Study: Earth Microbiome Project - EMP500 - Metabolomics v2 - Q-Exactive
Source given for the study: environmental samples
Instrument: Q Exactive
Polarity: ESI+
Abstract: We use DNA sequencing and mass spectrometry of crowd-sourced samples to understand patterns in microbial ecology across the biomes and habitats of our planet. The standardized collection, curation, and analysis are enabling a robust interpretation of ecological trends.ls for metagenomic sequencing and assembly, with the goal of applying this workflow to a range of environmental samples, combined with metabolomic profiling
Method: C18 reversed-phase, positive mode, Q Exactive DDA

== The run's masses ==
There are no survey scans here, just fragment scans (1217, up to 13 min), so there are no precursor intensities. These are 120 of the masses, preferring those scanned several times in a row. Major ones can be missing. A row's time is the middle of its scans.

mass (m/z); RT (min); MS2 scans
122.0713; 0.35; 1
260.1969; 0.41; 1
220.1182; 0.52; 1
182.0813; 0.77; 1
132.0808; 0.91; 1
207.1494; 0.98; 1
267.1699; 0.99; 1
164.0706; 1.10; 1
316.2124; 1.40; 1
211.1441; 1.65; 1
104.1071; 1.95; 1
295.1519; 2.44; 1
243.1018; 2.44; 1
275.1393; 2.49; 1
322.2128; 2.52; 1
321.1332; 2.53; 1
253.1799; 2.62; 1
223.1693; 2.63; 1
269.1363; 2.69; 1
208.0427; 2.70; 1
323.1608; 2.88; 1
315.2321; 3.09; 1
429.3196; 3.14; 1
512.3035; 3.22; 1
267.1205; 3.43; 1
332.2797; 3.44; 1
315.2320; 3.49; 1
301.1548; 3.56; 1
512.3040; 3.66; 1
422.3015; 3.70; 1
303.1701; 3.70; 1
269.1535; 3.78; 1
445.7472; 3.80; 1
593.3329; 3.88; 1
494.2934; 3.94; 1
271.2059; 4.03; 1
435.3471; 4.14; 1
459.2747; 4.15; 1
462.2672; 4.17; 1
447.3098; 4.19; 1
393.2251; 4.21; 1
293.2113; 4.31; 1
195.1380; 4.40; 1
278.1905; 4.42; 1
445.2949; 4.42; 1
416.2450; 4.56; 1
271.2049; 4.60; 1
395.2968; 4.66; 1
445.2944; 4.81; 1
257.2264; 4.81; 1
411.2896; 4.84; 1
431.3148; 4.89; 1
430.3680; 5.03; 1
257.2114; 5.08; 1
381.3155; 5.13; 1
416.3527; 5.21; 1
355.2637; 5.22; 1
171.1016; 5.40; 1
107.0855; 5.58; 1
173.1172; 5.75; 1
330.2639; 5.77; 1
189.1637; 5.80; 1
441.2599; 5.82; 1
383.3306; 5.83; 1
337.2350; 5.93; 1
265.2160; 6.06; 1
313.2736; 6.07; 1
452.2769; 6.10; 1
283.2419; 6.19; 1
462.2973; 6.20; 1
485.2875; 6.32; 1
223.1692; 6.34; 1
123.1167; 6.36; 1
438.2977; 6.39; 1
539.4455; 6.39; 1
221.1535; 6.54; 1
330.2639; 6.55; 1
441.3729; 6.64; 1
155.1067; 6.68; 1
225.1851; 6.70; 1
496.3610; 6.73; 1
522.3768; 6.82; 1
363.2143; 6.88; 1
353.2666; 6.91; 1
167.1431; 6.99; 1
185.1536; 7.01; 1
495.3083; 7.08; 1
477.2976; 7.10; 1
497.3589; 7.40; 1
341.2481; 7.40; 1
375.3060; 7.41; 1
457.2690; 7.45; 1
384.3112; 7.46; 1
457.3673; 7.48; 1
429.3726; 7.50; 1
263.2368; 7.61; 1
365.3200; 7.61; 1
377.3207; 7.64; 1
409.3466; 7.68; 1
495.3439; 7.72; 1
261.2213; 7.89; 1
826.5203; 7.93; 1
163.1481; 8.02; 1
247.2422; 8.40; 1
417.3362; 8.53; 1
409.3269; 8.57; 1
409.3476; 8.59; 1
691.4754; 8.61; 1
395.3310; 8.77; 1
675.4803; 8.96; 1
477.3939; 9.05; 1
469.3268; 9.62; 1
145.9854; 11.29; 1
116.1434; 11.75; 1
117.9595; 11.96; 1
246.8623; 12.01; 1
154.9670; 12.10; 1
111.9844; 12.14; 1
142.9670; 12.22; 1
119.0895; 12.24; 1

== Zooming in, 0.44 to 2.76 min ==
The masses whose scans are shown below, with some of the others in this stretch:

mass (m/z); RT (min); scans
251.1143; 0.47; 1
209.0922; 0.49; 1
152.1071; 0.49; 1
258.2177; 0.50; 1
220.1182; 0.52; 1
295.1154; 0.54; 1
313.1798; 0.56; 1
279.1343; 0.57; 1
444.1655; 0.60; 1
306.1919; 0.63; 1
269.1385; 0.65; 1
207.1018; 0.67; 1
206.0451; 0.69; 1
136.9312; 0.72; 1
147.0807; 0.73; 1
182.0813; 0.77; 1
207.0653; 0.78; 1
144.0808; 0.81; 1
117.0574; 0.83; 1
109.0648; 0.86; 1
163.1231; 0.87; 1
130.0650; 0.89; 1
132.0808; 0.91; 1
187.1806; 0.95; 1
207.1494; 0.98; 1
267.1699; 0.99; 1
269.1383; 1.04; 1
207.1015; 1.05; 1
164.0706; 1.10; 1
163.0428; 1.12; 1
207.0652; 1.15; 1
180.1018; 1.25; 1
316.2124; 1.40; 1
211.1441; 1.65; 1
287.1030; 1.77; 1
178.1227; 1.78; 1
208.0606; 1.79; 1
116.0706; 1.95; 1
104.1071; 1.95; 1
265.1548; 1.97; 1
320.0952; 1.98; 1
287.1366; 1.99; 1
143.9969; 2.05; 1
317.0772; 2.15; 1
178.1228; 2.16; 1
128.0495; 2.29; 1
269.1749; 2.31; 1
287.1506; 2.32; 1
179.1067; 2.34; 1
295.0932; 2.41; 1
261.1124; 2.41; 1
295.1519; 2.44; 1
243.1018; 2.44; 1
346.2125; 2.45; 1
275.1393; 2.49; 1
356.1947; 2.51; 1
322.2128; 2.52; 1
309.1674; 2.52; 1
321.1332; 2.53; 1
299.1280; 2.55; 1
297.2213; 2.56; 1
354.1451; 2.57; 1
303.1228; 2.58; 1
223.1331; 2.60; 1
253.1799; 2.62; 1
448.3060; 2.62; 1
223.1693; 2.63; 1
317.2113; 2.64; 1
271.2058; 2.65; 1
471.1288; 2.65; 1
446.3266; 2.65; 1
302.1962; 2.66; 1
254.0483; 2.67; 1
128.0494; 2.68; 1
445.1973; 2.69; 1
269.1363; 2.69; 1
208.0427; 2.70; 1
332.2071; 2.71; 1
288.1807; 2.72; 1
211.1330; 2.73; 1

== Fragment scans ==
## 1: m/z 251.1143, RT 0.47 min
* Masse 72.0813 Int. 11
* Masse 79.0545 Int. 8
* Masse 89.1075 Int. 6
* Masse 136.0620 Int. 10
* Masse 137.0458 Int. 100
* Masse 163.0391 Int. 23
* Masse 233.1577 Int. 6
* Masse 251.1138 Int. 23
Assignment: Tentative composition C11H15N4O3+. Confidence 0.73.
Structure candidates for C11H14N4O3 [M+H]+, most likely first:
  Aristeromycin M, CC1CC(n2cnc3c(=O)[nH]cnc32)C(O)C1O: 9%
  O=c1[nH]cnc2c1ncn2CC1CCC(CO)O1: 7%
  not listed: 84%
Peak assignments:
  72.0813 C4H10N+ (loss of C7H5N3O3)
  79.0545 C6H7+ (loss of C5H8N4O3)
  137.0458 C5H5N4O+ (loss of C6H10O2)
  163.0391 C9H7O3+ (loss of C2H8N4)
  251.1138 precursor

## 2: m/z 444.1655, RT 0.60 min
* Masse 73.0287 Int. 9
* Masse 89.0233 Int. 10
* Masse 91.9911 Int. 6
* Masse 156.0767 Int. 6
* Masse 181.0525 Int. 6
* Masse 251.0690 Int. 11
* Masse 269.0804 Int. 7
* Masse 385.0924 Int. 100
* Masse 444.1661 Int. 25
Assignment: Neutral losses: C3H9N to 385.0924. Low-mass fragments fit 156.0767 C6H10N3O2+, 89.0233 C3H5O3+, 73.0287 C3H5O2+. Formula: undetermined. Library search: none.

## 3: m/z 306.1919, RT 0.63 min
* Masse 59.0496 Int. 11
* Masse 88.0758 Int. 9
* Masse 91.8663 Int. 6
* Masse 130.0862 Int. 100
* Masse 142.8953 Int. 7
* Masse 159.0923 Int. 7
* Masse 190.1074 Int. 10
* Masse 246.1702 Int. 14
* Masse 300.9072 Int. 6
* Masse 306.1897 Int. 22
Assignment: Neutral losses: C2H4O2 to 246.1702. Low-mass fragments fit 130.0862 C6H12NO2+, 88.0758 C4H10NO+, 59.0496 C3H7O+. Ranked ion formulas (unconfirmed): C14H28NO6+ 0.44. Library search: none.

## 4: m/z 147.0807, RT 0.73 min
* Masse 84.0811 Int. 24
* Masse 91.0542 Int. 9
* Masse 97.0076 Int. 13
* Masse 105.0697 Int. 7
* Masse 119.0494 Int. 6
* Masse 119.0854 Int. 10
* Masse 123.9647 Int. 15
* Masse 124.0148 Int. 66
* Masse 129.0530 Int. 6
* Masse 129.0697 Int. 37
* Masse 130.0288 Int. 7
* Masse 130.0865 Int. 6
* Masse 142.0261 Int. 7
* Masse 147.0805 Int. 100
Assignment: Neutral losses: H2O to 129.0697, CO to 119.0854, C2H2O to 105.0697. Low-mass fragments fit 129.0697 C10H9+, 119.0854 C9H11+, 105.0697 C8H9+, 91.0542 C7H7+, 84.0811 C5H10N+. Possible markers: 84.0811 (lysine or pipecolate immonium). Formula: undetermined. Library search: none.

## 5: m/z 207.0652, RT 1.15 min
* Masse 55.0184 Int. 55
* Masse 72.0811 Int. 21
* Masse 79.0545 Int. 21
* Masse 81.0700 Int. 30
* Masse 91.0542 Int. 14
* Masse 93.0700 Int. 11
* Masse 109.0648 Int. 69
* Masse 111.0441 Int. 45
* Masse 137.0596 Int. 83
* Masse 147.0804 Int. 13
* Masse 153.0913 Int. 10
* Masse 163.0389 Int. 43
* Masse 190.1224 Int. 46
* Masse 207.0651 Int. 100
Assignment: The ion is C11H11O4+. Confidence 0.99.
Peak assignments:
  55.0184 C3H3O+ (loss of C8H8O3)
  79.0545 C6H7+ (loss of C5H4O4)
  91.0542 C7H7+ (loss of C4H4O4)
  93.0700 C7H9+ (loss of C4H2O4)
  109.0648 C7H9O+ (loss of C4H2O3)
  111.0441 C6H7O2+ (loss of C5H4O2)
  137.0596 C8H9O2+ (loss of C3H2O2)
  163.0389 C9H7O3+ (loss of C2H4O)
  207.0651 precursor

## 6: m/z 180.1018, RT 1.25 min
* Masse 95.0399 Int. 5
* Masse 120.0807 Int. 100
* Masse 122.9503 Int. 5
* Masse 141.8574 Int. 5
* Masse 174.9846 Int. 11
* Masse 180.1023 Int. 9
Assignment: C10H14NO2+; most likely C10H13NO2 as [M+H]+. No structure assigned. Confidence 0.97.
Peak assignments:
  120.0807 C8H10N+ (loss of C2H4O2)
  180.1023 precursor

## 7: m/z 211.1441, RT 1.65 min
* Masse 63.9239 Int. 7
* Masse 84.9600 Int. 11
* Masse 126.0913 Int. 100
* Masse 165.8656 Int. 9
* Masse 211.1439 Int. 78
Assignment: C11H19N2O2+; most likely C11H18N2O2 as [M+H]+. No structure assigned. Confidence 0.91. Likely class: Carboxylic acids and derivatives.
Peak assignments:
  126.0913 C7H12NO+ (loss of C4H7NO)
  211.1439 precursor

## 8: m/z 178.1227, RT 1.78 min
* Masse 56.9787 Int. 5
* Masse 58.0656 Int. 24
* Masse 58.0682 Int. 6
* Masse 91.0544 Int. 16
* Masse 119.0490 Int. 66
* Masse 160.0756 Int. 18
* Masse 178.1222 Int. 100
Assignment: The ion is C11H16NO+. Confidence 1.00.
Structure candidates for C11H16NO [M]+, most likely first:
  (3-formylphenyl)methyl-trimethylazanium, C[N+](C)(C)Cc1cccc(C=O)c1: 34%
  (2-formylphenyl)methyl-trimethylazanium, C[N+](C)(C)Cc1ccccc1C=O: 27%
  trimethyl(phenacyl)azanium, C[N+](C)(C)CC(=O)c1ccccc1: 16%
  (4-formylphenyl)methyl-trimethylazanium, C[N+](C)(C)Cc1ccc(C=O)cc1: 4%
  not listed: 19%
Peak assignments:
  58.0656 C3H8N+ (loss of C8H8O)
  91.0544 C7H7+ (loss of C4H9NO)
  119.0490 C8H7O+ (loss of C3H9N)
  178.1222 precursor

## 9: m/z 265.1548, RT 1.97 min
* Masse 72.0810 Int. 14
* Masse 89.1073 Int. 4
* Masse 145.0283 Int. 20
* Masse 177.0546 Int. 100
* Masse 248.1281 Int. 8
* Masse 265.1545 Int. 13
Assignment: Feruloylputrescine, C14H20N2O3, [M+H]+, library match (level 2). SMILES COc1cc(C=CC(=O)NCCCCN)ccc1O. Class: Cinnamic acids and derivatives.
Peak assignments:
  72.0810 C4H10N+ (loss of C10H11NO3)
  89.1073 C4H13N2+ (loss of C10H8O3)
  145.0283 C9H5O2+
  177.0546 C10H9O3+ feruloyl acylium
  248.1281 C14H18NO3+ (loss of NH3)
  265.1545 precursor

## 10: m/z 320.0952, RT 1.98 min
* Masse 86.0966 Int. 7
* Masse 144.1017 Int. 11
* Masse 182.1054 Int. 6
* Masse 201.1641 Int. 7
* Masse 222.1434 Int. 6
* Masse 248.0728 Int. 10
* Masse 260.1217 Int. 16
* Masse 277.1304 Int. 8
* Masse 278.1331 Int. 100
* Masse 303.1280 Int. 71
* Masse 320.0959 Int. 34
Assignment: Low-mass fragments fit 86.0966 C5H12N+. Formula: undetermined. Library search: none.

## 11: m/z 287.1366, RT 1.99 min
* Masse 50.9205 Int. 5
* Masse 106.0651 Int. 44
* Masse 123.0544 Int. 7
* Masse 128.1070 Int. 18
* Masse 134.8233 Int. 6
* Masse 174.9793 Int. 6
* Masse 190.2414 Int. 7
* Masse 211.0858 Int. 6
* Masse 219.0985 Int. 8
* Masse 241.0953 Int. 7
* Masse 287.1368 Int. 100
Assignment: Comes out with scan 9, and the two masses fit one molecule, C14H20N2O3, as [M+H]+ there and [M+Na]+ here. So this ion is probably C14H20N2NaO3+.
Peak assignments:
  106.0651 C7H8N+ (loss of C7H12NNaO3)
  123.0544 C6H7N2O+ (loss of C8H13NaO2)
  128.1070 C7H14NO+ (loss of C7H6NNaO2)
  219.0985 C11H16NaO3+ (loss of C3H4N2)
  241.0953 C12H14N2NaO2+ (loss of C2H6O)
  287.1368 precursor

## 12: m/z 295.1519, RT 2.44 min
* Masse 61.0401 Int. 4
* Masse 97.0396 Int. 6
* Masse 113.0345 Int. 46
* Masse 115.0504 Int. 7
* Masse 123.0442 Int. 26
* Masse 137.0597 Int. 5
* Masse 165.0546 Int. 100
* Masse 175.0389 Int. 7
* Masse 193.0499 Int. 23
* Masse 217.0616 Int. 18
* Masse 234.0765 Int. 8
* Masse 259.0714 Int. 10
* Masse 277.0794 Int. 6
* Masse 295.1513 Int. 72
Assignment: Tentative composition C14H24NaO5+. This ion alone may not settle the call. Some main peaks are unassigned, so the spectrum may be mixed.

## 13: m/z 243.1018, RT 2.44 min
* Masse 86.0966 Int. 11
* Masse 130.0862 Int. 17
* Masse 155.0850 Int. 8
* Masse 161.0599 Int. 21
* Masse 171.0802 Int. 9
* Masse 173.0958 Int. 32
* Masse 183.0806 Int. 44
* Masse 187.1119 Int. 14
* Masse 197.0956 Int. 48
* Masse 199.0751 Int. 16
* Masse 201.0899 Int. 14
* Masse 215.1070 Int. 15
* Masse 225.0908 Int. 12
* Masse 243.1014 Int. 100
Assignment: Neutral losses: H2O to 225.0908, CO to 215.1070, CH2O2 to 197.0956, C2H4O2 to 183.0806. Low-mass fragments fit 86.0966 C5H12N+. Possible markers: 86.0966 (leucine or isoleucine immonium). Formula: undetermined. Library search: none.

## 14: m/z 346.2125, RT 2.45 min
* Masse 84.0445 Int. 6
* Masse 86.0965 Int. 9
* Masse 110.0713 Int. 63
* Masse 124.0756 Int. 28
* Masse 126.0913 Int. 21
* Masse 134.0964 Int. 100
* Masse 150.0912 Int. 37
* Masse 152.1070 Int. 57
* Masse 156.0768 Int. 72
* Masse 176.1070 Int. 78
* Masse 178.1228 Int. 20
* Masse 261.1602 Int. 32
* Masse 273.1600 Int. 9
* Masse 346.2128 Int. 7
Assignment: The ion is C19H28N3O3+. A better scan would help confirm this. Confidence 0.94.
Peak assignments:
  84.0445 C4H6NO+
  86.0965 C5H12N+
  110.0713 C5H8N3+
  124.0756 C7H10NO+
  126.0913 C7H12NO+
  134.0964 C9H12N+
  150.0912 C9H12NO+ (loss of C10H16N2O2)
  152.1070 C9H14NO+ (loss of C10H14N2O2)
  156.0768 C6H10N3O2+ (loss of C13H18O)
  176.1070 C11H14NO+ (loss of C8H14N2O2)
  178.1228 C11H16NO+ (loss of C8H12N2O2)
  261.1602 C15H21N2O2+ (loss of C4H7NO)
  273.1600 C16H21N2O2+ (loss of C3H7NO)
  346.2128 precursor

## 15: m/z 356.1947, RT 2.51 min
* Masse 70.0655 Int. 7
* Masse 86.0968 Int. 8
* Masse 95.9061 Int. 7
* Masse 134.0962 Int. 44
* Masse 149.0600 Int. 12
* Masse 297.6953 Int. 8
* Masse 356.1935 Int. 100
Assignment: C18H27N3NaO3+; most likely C18H27N3O3 as [M+Na]+. No structure assigned. This ion alone may not settle the call. Confidence 0.76.
Peak assignments:
  70.0655 C4H8N+
  86.0968 C5H12N+
  134.0962 C9H12N+
  149.0600 C9H9O2+
  356.1935 precursor

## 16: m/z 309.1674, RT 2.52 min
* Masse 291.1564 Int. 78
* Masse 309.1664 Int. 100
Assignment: Tentative composition C15H26NaO5+. Confidence 0.86.
Peak assignments:
  291.1564 C15H24NaO4+ (loss of H2O)
  309.1664 precursor

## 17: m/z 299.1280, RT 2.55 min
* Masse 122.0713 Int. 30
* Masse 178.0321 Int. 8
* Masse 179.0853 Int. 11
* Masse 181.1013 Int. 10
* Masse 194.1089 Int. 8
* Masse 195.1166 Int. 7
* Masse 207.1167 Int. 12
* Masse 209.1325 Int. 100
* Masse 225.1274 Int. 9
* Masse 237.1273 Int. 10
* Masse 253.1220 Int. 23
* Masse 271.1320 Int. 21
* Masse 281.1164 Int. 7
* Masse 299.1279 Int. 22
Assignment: Level 3: related to the [M+H-H2O]+ ion of Gibberellin A4&A7, C=C1CC23CC1CCC2C12C=CC(O)C(C)(C(=O)O1)C2C3C(=O)O, with -CH2 (-14.0157 Da). Ion formula C18H19O4+. Treat the relationship as a lead only.
Peak assignments:
  179.0853 C14H11+ (loss of C4H8O4)
  181.1013 C14H13+ (loss of C4H6O4)
  195.1166 C15H15+ (loss of C3H4O4)
  207.1167 C16H15+ (loss of C2H4O4)
  209.1325 C16H17+ (loss of C2H2O4)
  225.1274 C16H17O+ (loss of C2H2O3)
  237.1273 C17H17O+ (loss of CH2O3)
  253.1220 C17H17O2+ (loss of CH2O2)
  271.1320 C17H19O3+ (loss of CO)
  281.1164 C18H17O3+ (loss of H2O)
  299.1279 precursor

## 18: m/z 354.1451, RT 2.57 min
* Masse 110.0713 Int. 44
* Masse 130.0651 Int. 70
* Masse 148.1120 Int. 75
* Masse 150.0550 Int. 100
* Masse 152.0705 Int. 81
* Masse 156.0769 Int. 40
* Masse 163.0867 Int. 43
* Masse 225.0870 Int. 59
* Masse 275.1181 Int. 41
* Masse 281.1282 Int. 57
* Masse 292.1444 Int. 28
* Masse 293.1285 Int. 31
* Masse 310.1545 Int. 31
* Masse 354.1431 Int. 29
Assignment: Tentatively Cc1ncc(CO)c(C2NC(C(=O)O)Cc3c2[nH]c2ccccc32)c1O (C19H19N3O4, [M+H]+). Confidence 0.54.
Structure candidates for C19H19N3O4 [M+H]+, most likely first:
  Cc1ncc(CO)c(C2NC(C(=O)O)Cc3c2[nH]c2ccccc32)c1O: 54%
  not listed: 46%
Peak assignments:
  110.0713 C5H8N3+
  130.0651 C9H8N+
  148.1120 C10H14N+
  150.0550 C8H8NO2+
  152.0705 C8H10NO2+
  156.0769 C6H10N3O2+ (loss of C13H10O2)
  163.0867 C9H11N2O+ (loss of C10H9NO3)
  225.0870 C10H13N2O4+ (loss of C9H7N)
  275.1181 C18H15N2O+ (loss of CH5NO3)
  281.1282 C17H17N2O2+ (loss of C2H3NO2)
  292.1444 C18H18N3O+ (loss of CH2O3)
  293.1285 C18H17N2O2+ (loss of CH3NO2)
  310.1545 C18H20N3O2+ (loss of CO2)
  354.1431 precursor

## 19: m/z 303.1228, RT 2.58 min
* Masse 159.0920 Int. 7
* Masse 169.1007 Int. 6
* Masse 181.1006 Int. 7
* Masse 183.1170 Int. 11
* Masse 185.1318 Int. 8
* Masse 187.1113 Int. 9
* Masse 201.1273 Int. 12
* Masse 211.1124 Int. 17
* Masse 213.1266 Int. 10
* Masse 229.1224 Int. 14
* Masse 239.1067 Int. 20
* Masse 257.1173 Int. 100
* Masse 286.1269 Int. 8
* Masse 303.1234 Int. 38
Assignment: The ion is C17H19O5+. Confidence 1.00.
Peak assignments:
  169.1007 C13H13+ (loss of C4H6O5)
  181.1006 C14H13+ (loss of C3H6O5)
  183.1170 C14H15+ (loss of C3H4O5)
  185.1318 C14H17+ (loss of C3H2O5)
  187.1113 C13H15O+ (loss of C4H4O4)
  201.1273 C14H17O+ (loss of C3H2O4)
  211.1124 C15H15O+ (loss of C2H4O4)
  213.1266 C15H17O+ (loss of C2H2O4)
  229.1224 C15H17O2+ (loss of C2H2O3)
  239.1067 C16H15O2+ (loss of CH2O2 + H2O)
  257.1173 C16H17O3+ (loss of CH2O2)
  303.1234 precursor

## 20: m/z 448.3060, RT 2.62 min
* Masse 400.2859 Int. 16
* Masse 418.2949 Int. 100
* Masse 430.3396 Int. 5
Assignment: Neutral losses: CH2O to 418.2949. Ranked ion formulas (unconfirmed): C26H42NO5+ 0.69. If right, neutral C26H41NO5, [M+H]+. If C26H42NO5+: fragment formulas: 418.2949 C25H40NO4+, 400.2859 C25H38NO3+. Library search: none.

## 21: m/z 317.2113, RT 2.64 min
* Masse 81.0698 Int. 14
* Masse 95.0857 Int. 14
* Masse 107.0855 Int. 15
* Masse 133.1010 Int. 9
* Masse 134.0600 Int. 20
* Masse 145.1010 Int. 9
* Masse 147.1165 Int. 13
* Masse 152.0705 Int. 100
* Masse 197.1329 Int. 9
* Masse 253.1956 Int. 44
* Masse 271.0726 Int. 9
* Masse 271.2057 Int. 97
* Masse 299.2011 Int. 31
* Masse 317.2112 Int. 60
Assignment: The ion is C20H29O3+. A better scan would help confirm this. Confidence 0.97.
Peak assignments:
  81.0698 C6H9+
  95.0857 C7H11+
  107.0855 C8H11+
  145.1010 C11H13+ (loss of C9H16O3)
  147.1165 C11H15+ (loss of C9H14O3)
  197.1329 C15H17+ (loss of C5H12O3)
  253.1956 C19H25+ (loss of CH2O2 + H2O)
  271.2057 C19H27O+ (loss of CH2O2)
  299.2011 C20H27O2+ (loss of H2O)
  317.2112 precursor

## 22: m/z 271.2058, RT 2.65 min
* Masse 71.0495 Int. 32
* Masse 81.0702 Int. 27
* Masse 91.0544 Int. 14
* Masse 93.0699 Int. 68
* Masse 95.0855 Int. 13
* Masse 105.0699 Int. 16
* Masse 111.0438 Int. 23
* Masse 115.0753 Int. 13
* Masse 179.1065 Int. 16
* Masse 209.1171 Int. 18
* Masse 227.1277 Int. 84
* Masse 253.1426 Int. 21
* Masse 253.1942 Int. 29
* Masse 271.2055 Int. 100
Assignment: The ion is C19H27O+. Confidence 0.98. Likely class: Steroids and steroid derivatives. A better scan would help confirm this.
Peak assignments:
  71.0495 C4H7O+
  81.0702 C6H9+ (loss of C13H18O)
  91.0544 C7H7+ (loss of C12H20O)
  93.0699 C7H9+ (loss of C12H18O)
  95.0855 C7H11+ (loss of C12H16O)
  105.0699 C8H9+ (loss of C11H18O)
  253.1942 C19H25+ (loss of H2O)
  271.2055 precursor

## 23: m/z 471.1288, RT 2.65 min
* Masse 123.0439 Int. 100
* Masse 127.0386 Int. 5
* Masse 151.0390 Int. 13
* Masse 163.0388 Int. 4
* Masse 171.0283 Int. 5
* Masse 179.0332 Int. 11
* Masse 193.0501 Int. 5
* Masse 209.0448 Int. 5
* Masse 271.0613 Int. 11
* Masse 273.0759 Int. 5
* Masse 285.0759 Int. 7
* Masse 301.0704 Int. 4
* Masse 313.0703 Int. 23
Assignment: C24H23O10+; most likely C24H22O10 as [M+H]+. No structure assigned. Confidence 0.97.
Peak assignments:
  123.0439 C7H7O2+
  127.0386 C6H7O3+
  151.0390 C8H7O3+
  163.0388 C9H7O3+
  171.0283 C7H7O5+
  179.0332 C9H7O4+
  193.0501 C10H9O4+
  209.0448 C10H9O5+
  273.0759 C15H13O5+ (loss of C9H10O5)
  285.0759 C16H13O5+ (loss of C8H10O5)
  301.0704 C16H13O6+ (loss of C8H10O4)
  313.0703 C17H13O6+ (loss of C7H10O4)

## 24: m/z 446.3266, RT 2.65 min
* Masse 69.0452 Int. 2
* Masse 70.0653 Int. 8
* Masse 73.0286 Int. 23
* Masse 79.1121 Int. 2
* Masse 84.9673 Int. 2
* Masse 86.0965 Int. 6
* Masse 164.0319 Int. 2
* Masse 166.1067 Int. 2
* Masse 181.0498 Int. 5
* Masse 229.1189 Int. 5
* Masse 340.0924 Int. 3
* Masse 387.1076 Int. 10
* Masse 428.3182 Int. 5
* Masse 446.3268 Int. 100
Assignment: Tentative composition C27H44NO4+. Confidence 0.83.
Peak assignments:
  70.0653 C4H8N+
  73.0286 C3H5O2+
  86.0965 C5H12N+
  166.1067 C6H16NO4+
  181.0498 C9H9O4+
  446.3268 precursor

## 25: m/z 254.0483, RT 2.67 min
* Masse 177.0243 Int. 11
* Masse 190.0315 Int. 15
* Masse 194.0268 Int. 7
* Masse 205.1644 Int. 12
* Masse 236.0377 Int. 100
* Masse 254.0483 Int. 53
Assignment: C11H12NO4S+; most likely C11H11NO4S as [M+H]+. No structure assigned. Confidence 0.74.
Peak assignments:
  177.0243 C9H7NOS+•
  190.0315 C10H8NOS+ (loss of CH2O2 + H2O)
  194.0268 C9H8NO2S+ (loss of C2H4O2)
  236.0377 C11H10NO3S+ (loss of H2O)
  254.0483 precursor

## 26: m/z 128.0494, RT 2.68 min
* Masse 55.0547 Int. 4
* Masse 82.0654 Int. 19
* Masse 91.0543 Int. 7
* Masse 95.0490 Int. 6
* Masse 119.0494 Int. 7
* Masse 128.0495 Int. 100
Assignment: Tentative composition C9H6N+. This ion alone may not settle the call.

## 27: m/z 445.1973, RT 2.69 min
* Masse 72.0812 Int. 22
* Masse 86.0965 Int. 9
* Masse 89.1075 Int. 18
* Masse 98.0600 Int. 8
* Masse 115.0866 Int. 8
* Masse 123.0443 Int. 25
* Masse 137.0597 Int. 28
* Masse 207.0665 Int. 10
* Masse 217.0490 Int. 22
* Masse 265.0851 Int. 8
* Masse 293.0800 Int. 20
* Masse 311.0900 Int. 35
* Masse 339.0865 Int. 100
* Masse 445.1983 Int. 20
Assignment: Low-mass fragments fit 137.0597 C8H9O2+, 123.0443 C7H7O2+, 115.0866 C5H11N2O+, 98.0600 C5H8NO+, 89.1075 C4H13N2+, 86.0965 C5H12N+, 72.0812 C4H10N+. Formula: undetermined. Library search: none.

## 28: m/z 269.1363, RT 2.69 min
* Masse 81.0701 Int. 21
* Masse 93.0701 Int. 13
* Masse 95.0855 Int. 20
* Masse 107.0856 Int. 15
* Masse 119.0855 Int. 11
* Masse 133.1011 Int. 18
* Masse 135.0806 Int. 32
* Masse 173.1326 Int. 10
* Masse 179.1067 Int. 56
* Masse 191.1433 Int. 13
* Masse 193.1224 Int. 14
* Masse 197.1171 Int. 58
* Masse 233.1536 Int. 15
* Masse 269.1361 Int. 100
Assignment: Tentative composition C12H22NaO5+. The call may need more than this one scan. Confidence 0.61.
Peak assignments:
  81.0701 C6H9+ (loss of C6H13NaO5)
  93.0701 C7H9+
  95.0855 C7H11+ (loss of C5H11NaO5)
  107.0856 C8H11+
  119.0855 C9H11+
  135.0806 C9H11O+
  179.1067 C11H15O2+
  193.1224 C12H17O2+
  197.1171 C11H17O3+
  269.1361 precursor

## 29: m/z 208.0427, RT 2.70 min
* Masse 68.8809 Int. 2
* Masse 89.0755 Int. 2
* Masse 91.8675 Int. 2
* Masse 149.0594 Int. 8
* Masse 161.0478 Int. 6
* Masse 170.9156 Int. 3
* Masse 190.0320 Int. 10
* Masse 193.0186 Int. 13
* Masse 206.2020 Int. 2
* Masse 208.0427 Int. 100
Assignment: The ion is C10H10NO2S+. Confidence 0.95.
Peak assignments:
  149.0594 C9H9O2+ (loss of CHNS)
  161.0478 C9H7NO2+•
  190.0320 C10H8NOS+ (loss of H2O)
  193.0186 C9H7NO2S+•
  208.0427 precursor

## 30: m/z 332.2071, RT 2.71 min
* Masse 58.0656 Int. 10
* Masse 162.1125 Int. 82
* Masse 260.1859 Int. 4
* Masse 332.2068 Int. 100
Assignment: A weak lead: CAR 9:1;O2, C16H29NO6, [M+H]+. A better scan would help confirm this. Confidence 0.60.
Peak assignments:
  58.0656 C3H8N+
  162.1125 C7H16NO3+ (loss of C9H14O3)
  260.1859 C13H26NO4+ (loss of C3H4O2)
  332.2068 precursor

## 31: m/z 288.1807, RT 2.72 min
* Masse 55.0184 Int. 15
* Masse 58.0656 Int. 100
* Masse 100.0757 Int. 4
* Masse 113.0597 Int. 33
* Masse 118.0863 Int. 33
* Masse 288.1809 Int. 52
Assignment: Tentative composition C14H26NO5+. Confidence 0.68.
Peak assignments:
  55.0184 C3H3O+
  58.0656 C3H8N+
  100.0757 C5H10NO+ (loss of C9H16O4)
  113.0597 C6H9O2+ (loss of C8H17NO3)
  118.0863 C5H12NO2+ (loss of C9H14O3)
  288.1809 precursor

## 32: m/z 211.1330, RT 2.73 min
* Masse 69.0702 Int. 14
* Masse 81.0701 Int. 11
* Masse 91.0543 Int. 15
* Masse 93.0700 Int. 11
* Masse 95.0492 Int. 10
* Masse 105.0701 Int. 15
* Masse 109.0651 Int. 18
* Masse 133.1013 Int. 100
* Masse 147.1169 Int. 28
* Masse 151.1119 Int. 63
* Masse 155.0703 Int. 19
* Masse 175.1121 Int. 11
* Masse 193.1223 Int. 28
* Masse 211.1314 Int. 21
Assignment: Jasmonic acid, C12H18O3, [M+H]+, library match (level 2). SMILES CCC=CCC1C(=O)CCC1CC(=O)O. Compound class: Lipids and lipid-like molecules / Fatty Acyls.
Peak assignments:
  69.0702 C5H9+ (loss of C7H10O3)
  81.0701 C6H9+ (loss of C6H10O3)
  91.0543 C7H7+ (loss of C5H12O3)
  93.0700 C7H9+ (loss of C5H10O3)
  95.0492 C6H7O+ (loss of C6H12O2)
  105.0701 C8H9+ (loss of C4H10O3)
  109.0651 C7H9O+ (loss of C5H10O2)
  147.1169 C11H15+ (loss of CH2O2 + H2O)
  151.1119 C10H15O+ (loss of C2H4O2)
  155.0703 C8H11O3+ (loss of C4H8)
  175.1121 C12H15O+ (loss of 2 H2O)
  193.1223 C12H17O2+ (loss of H2O)
  211.1314 precursor

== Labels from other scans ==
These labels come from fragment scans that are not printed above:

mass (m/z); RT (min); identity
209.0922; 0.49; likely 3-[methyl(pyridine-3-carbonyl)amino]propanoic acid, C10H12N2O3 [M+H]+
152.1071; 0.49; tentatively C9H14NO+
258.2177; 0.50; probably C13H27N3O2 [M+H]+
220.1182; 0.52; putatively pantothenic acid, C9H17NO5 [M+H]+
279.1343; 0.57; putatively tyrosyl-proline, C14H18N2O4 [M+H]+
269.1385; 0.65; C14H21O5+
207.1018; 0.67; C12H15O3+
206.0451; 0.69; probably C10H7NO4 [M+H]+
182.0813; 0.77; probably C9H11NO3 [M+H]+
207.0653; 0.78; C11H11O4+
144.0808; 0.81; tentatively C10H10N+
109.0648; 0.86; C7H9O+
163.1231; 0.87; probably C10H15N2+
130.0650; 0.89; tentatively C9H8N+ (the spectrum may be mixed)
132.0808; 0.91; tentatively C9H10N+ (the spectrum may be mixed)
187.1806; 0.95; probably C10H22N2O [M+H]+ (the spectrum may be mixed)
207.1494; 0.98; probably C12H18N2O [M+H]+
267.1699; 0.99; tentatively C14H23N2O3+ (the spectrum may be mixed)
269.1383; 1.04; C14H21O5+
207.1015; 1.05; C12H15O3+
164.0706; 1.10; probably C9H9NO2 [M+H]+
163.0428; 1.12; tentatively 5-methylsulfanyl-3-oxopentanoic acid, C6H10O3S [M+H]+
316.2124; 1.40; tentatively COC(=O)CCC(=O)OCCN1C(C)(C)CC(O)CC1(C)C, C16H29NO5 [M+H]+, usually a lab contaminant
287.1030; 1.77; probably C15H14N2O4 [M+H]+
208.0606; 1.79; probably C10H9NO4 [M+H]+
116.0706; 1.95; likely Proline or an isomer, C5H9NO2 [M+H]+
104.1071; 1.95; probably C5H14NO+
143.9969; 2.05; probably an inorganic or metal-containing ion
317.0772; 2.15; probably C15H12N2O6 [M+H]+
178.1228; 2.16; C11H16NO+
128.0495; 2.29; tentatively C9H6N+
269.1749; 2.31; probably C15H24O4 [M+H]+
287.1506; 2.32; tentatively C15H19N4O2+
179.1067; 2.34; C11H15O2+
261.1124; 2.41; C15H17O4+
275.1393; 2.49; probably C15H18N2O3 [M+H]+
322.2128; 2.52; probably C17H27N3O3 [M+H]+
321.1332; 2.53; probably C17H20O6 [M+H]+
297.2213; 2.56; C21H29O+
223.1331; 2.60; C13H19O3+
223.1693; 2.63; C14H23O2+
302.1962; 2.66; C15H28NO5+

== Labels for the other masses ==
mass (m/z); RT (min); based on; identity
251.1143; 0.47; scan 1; tentatively C11H15N4O3+
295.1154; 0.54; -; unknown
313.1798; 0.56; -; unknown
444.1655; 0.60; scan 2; unknown
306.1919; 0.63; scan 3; unknown
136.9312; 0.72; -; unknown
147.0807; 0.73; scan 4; unknown
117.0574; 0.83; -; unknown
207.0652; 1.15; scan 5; C11H11O4+
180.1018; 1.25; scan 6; probably C10H13NO2 [M+H]+
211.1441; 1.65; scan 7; probably C11H18N2O2 [M+H]+
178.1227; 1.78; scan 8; C11H16NO+
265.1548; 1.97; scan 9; putatively Feruloylputrescine, C14H20N2O3 [M+H]+
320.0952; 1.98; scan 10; unknown
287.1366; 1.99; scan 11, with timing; probably [M+Na]+ of the molecule that gives 265.1548 (putatively Feruloylputrescine)
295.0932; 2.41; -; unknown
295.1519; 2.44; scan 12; tentatively C14H24NaO5+ (the spectrum may be mixed)
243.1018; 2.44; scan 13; unknown
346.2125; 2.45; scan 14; probably C19H28N3O3+
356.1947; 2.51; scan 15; probably C18H27N3O3 [M+Na]+
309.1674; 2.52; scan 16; tentatively C15H26NaO5+
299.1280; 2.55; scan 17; C18H19O4+
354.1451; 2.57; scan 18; tentatively Cc1ncc(CO)c(C2NC(C(=O)O)Cc3c2[nH]c2ccccc32)c1O, C19H19N3O4 [M+H]+
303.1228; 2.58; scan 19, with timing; probably [M+H-H2O]+ of the molecule that gives 321.1332 (C17H20O6)
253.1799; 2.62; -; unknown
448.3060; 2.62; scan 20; unknown
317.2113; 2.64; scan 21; probably C20H29O3+
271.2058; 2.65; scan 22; probably C19H27O+
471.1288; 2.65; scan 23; probably C24H22O10 [M+H]+
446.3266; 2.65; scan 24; tentatively C27H44NO4+
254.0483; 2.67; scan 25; probably C11H11NO4S [M+H]+
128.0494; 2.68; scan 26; tentatively C9H6N+
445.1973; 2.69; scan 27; unknown
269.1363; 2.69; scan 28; tentatively C12H22NaO5+
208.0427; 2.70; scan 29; C10H10NO2S+
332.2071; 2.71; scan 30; tentatively CAR 9:1;O2, C16H29NO6 [M+H]+
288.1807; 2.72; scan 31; tentatively C14H26NO5+
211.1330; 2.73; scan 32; putatively Jasmonic acid, C12H18O3 [M+H]+

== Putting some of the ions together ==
- At 1.97 min, 2 masses probably come from one molecule, putatively Feruloylputrescine (C14H20N2O3): 265.1548 [M+H]+ and 287.1366 [M+Na]+.
- At 2.53 min, 2 masses probably come from one molecule, C17H20O6: 321.1332 [M+H]+ and 303.1228 [M+H-H2O]+.